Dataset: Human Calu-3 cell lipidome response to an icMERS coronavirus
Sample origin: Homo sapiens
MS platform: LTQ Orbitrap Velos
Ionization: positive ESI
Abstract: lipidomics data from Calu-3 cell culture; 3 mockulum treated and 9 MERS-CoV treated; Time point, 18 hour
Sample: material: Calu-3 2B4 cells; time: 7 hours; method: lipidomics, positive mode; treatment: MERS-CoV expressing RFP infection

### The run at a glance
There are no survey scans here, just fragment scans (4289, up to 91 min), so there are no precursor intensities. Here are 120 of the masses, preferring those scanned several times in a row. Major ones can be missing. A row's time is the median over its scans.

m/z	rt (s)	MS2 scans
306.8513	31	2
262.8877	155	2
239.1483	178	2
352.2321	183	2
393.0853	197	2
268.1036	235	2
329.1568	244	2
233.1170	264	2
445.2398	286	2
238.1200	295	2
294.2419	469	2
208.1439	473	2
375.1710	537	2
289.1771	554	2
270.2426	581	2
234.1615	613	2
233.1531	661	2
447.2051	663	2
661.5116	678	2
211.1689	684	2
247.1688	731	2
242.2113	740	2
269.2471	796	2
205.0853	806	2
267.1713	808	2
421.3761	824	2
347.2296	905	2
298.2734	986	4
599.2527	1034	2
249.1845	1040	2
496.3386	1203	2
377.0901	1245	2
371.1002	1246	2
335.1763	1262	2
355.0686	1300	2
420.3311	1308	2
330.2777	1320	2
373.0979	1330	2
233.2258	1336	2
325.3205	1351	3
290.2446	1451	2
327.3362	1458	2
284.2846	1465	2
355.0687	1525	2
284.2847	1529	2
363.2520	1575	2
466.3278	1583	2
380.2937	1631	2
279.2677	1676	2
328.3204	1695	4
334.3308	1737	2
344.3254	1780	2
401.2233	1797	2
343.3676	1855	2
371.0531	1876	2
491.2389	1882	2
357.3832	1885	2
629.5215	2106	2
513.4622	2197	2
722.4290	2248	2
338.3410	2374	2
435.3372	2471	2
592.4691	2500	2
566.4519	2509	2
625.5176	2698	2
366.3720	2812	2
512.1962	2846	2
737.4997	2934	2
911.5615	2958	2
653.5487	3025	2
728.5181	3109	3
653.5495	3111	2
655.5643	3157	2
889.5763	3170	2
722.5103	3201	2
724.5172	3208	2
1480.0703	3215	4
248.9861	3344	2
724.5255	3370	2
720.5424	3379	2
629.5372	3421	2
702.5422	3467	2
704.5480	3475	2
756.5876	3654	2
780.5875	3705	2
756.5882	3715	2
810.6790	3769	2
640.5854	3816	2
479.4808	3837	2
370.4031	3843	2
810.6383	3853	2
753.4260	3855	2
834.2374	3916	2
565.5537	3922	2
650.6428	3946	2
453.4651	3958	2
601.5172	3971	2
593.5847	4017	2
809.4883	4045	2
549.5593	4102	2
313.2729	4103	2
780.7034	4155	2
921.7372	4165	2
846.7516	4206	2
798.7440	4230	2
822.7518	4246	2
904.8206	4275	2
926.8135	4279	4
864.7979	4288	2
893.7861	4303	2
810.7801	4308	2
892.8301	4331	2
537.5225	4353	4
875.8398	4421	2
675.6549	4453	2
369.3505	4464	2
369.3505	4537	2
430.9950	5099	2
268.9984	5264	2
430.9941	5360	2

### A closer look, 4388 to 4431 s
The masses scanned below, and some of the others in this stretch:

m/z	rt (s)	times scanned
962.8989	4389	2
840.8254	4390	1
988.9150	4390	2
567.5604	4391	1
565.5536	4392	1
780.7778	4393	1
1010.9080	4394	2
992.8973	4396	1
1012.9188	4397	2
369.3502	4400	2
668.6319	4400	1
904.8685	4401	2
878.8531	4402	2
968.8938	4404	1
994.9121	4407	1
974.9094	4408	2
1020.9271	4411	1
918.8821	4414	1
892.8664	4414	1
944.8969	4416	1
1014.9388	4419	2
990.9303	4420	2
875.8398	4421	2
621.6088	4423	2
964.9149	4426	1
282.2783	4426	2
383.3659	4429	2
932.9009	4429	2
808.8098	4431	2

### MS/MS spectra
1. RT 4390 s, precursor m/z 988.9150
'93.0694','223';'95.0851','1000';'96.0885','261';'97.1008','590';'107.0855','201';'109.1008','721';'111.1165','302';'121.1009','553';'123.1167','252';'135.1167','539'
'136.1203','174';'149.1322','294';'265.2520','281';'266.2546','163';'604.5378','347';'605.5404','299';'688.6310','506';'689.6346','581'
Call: Ion formula probably C63H120NO6+.

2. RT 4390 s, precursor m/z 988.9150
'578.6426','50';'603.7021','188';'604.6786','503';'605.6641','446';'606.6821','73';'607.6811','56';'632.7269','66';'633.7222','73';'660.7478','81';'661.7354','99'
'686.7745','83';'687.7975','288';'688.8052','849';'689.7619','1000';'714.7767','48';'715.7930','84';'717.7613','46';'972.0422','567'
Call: Ion formula probably C63H120NO6+. What was isolated is the M+2 isotope of that ion.

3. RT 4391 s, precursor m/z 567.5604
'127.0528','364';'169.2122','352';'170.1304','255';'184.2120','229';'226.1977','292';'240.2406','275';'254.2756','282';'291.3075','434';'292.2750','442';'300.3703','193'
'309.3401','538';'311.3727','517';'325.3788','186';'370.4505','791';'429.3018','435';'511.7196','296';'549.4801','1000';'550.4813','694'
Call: Ion formula probably C39H71N2+. A better scan would help confirm this.

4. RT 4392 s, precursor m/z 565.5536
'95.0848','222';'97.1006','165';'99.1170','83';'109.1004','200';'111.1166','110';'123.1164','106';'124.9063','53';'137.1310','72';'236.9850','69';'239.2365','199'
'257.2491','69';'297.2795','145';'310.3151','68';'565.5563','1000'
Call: Formula only (level 4): C37H72O3, [M+H]+.
Fragment ions:
95.0848 C7H11+
97.1006 C7H13+
99.1170 C7H15+
109.1004 C8H13+
111.1166 C8H15+
123.1164 C9H15+
239.2365 C16H31O+
297.2795 C19H37O2+
565.5563 precursor

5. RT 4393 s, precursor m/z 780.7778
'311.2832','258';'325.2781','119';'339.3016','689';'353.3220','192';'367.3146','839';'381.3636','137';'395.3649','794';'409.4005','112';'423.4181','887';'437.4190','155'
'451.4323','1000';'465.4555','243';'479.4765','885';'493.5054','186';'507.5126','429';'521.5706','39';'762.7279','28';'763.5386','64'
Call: Ion formula probably C50H102NO4+.

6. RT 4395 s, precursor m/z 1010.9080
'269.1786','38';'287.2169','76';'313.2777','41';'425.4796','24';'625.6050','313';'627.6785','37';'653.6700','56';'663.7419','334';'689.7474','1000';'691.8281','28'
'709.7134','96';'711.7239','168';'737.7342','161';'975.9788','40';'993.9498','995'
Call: Ion formula probably C65H120NO6+.

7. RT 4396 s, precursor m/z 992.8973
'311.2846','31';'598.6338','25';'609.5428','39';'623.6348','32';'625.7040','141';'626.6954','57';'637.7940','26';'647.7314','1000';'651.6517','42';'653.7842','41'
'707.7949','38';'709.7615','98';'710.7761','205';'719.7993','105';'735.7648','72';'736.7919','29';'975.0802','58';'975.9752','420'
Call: Ion formula probably C65H118NO5+. A better scan would help confirm this. Confidence 0.72.
Fragment ions:
719.7993 C50H103O+

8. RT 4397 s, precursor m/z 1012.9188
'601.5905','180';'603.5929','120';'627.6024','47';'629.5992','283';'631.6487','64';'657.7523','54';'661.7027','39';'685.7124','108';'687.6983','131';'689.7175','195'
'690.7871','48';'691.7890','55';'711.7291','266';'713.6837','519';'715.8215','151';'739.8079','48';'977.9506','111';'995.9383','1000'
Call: Ion formula probably C65H120NO6+. What was isolated is the M+2 isotope of that ion.

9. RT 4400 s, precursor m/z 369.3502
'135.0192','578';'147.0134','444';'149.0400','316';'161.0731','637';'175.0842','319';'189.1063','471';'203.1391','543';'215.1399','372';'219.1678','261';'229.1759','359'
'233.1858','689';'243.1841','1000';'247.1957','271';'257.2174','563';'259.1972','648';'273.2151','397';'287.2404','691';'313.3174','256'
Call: Composition C27H45+; not identified further. A better scan would help confirm this. Some main peaks are unassigned, so the spectrum may be mixed.

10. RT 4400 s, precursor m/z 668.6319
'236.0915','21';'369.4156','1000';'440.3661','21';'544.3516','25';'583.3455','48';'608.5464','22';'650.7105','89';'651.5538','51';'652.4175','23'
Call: Ion formula probably C45H82NO2+. A better scan would help confirm this. Some main peaks are unassigned, so the spectrum may be mixed.

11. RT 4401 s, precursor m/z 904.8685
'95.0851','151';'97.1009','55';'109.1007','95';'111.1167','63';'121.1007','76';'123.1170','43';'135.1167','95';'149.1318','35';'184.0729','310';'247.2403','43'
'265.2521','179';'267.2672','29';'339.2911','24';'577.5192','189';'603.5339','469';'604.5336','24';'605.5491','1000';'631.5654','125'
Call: Small ions: 135.1167 C10H15+, 121.1007 C9H13+, 111.1167 C8H15+, 109.1007 C8H13+, 97.1009 C7H13+, 95.0851 C7H11+. No confident formula. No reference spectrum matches.

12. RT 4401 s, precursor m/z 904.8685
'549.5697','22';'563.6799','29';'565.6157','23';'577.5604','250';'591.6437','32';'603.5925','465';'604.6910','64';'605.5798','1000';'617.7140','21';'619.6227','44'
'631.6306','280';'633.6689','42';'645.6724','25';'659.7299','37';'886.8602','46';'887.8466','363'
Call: Ion formula probably C58H114NO5+. A better scan would help confirm this.

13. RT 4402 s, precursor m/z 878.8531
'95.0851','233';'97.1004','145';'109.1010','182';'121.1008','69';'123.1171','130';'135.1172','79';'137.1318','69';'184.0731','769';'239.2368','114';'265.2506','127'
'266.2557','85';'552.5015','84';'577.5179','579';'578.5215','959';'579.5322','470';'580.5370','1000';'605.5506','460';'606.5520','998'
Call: Small ions: 137.1318 C10H17+, 135.1172 C10H15+, 123.1171 C9H15+, 121.1008 C9H13+, 109.1010 C8H13+, 97.1004 C7H13+, 95.0851 C7H11+. No confident formula. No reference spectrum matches.

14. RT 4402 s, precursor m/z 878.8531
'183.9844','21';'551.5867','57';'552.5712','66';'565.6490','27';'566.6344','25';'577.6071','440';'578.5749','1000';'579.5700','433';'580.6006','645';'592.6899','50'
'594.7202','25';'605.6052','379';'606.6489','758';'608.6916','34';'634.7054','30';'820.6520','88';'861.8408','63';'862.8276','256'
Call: Ion formula probably C56H112NO5+. A better scan would help confirm this.

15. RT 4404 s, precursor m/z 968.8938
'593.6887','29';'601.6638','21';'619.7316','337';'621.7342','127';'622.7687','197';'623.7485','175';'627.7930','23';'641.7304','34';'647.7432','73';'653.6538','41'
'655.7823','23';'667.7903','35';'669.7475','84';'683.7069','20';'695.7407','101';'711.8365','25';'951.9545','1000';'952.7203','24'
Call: Ion formula probably C63H118NO5+. A better scan would help confirm this.

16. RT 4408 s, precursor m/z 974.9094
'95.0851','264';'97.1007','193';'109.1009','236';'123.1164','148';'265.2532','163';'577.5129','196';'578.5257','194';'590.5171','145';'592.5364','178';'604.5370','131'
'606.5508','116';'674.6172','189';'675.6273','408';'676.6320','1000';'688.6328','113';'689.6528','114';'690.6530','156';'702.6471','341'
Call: Composition C62H120NO6+; not identified further.

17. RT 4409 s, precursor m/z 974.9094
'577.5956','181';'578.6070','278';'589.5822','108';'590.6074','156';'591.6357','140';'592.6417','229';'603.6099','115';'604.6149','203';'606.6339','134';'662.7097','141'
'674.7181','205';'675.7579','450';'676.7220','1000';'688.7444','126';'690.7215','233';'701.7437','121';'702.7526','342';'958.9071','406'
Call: Ion formula probably C62H120NO6+.

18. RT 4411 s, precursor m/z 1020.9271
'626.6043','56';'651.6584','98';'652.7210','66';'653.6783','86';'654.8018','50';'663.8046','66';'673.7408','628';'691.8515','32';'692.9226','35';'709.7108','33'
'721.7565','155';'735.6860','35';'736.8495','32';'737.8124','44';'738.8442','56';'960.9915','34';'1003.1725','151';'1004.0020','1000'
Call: Ion formula probably C67H122NO5+. A better scan would help confirm this.

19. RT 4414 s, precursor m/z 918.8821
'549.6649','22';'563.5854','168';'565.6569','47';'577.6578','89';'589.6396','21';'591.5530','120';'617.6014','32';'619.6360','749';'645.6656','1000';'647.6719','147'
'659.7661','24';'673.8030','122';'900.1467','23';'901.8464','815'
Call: Ion formula probably C59H116NO5+. A better scan would help confirm this.

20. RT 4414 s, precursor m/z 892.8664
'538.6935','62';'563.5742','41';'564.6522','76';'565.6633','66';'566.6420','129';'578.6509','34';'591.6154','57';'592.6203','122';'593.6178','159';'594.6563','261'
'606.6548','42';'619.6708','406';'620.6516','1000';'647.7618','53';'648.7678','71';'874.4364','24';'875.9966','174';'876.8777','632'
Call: Ion formula probably C57H114NO5+.

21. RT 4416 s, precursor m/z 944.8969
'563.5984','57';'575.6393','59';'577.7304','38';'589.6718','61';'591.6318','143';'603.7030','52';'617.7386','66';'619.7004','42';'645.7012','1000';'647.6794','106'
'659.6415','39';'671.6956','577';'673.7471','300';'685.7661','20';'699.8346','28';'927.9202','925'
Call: Ion formula probably C61H118NO5+. A better scan would help confirm this.

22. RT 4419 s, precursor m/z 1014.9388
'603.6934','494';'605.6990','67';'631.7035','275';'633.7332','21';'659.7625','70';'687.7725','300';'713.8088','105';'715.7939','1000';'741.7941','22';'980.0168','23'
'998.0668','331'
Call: Ion formula probably C65H124NO6+. A better scan would help confirm this. Confidence 0.77.
Fragment ions:
687.7725 C49H99+

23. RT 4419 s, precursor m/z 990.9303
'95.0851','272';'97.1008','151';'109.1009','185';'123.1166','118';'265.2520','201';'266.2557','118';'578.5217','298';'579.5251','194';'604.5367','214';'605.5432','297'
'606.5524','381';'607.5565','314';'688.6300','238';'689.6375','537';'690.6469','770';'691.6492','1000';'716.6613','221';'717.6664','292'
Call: Ion formula probably C63H122NO6+. What was isolated is the M+2 isotope of that ion.

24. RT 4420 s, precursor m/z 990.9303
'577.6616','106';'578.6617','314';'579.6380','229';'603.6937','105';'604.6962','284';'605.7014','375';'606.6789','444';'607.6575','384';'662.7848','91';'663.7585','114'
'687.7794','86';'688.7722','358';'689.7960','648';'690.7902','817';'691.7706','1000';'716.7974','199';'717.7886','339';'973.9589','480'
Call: Ion formula probably C63H122NO6+. What was isolated is the M+2 isotope of that ion.

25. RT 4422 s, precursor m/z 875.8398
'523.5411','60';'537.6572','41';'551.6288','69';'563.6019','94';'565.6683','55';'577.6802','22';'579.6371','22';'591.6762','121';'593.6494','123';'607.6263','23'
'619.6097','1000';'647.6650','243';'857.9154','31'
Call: Ion formula probably C57H111O5+. A better scan would help confirm this. Some main peaks are unassigned, so the spectrum may be mixed.

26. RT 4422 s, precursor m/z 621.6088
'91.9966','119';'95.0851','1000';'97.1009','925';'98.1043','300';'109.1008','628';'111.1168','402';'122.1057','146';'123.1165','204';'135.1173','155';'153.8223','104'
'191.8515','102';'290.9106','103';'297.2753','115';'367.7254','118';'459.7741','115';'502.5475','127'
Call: Small ions: 135.1173 C10H15+, 123.1165 C9H15+, 111.1168 C8H15+, 109.1008 C8H13+, 97.1009 C7H13+, 95.0851 C7H11+. Tentative formulas, best first: C43H77N2+ 0.20. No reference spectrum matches.

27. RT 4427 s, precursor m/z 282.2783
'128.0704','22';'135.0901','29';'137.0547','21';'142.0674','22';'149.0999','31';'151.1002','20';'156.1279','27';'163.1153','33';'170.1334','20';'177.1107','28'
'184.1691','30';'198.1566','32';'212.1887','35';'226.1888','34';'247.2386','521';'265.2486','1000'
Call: Composition C18H36NO+; not identified further. A better scan would help confirm this.

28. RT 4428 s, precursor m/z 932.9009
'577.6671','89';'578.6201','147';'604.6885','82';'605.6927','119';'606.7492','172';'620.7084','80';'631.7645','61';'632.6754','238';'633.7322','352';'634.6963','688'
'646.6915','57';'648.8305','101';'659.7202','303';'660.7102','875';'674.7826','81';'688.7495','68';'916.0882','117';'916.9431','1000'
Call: Ion formula probably C60H118NO5+. A better scan would help confirm this.

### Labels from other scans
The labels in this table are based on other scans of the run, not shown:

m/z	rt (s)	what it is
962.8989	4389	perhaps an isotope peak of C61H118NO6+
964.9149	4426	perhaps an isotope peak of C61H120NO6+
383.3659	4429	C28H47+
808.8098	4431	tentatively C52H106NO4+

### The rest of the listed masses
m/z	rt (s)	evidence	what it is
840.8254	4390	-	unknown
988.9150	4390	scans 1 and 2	perhaps an isotope peak of C63H120NO6+
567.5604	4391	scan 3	tentatively C39H71N2+
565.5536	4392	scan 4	probably C37H72O3 [M+H]+
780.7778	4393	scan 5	tentatively C50H102NO4+
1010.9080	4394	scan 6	tentatively C65H120NO6+
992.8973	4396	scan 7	tentatively C65H118NO5+
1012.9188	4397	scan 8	perhaps an isotope peak of C65H120NO6+
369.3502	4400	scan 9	probably C27H45+ (the spectrum may be mixed)
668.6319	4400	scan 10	tentatively C45H82NO2+ (the spectrum may be mixed)
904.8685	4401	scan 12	tentatively C58H114NO5+
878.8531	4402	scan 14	tentatively C56H112NO5+
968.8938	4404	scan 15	tentatively C63H118NO5+
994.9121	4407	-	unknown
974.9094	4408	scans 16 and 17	probably C62H120NO6+
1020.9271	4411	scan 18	tentatively C67H122NO5+
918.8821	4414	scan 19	tentatively C59H116NO5+
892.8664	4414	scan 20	tentatively C57H114NO5+
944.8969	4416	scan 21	tentatively C61H118NO5+
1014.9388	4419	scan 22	tentatively C65H124NO6+
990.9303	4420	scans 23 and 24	perhaps an isotope peak of C63H122NO6+
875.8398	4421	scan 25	tentatively C57H111O5+ (the spectrum may be mixed)
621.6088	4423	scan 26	unknown
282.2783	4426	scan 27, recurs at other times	probably C18H36NO+ (perhaps background, or a peak's tail)
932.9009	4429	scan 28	tentatively C60H118NO5+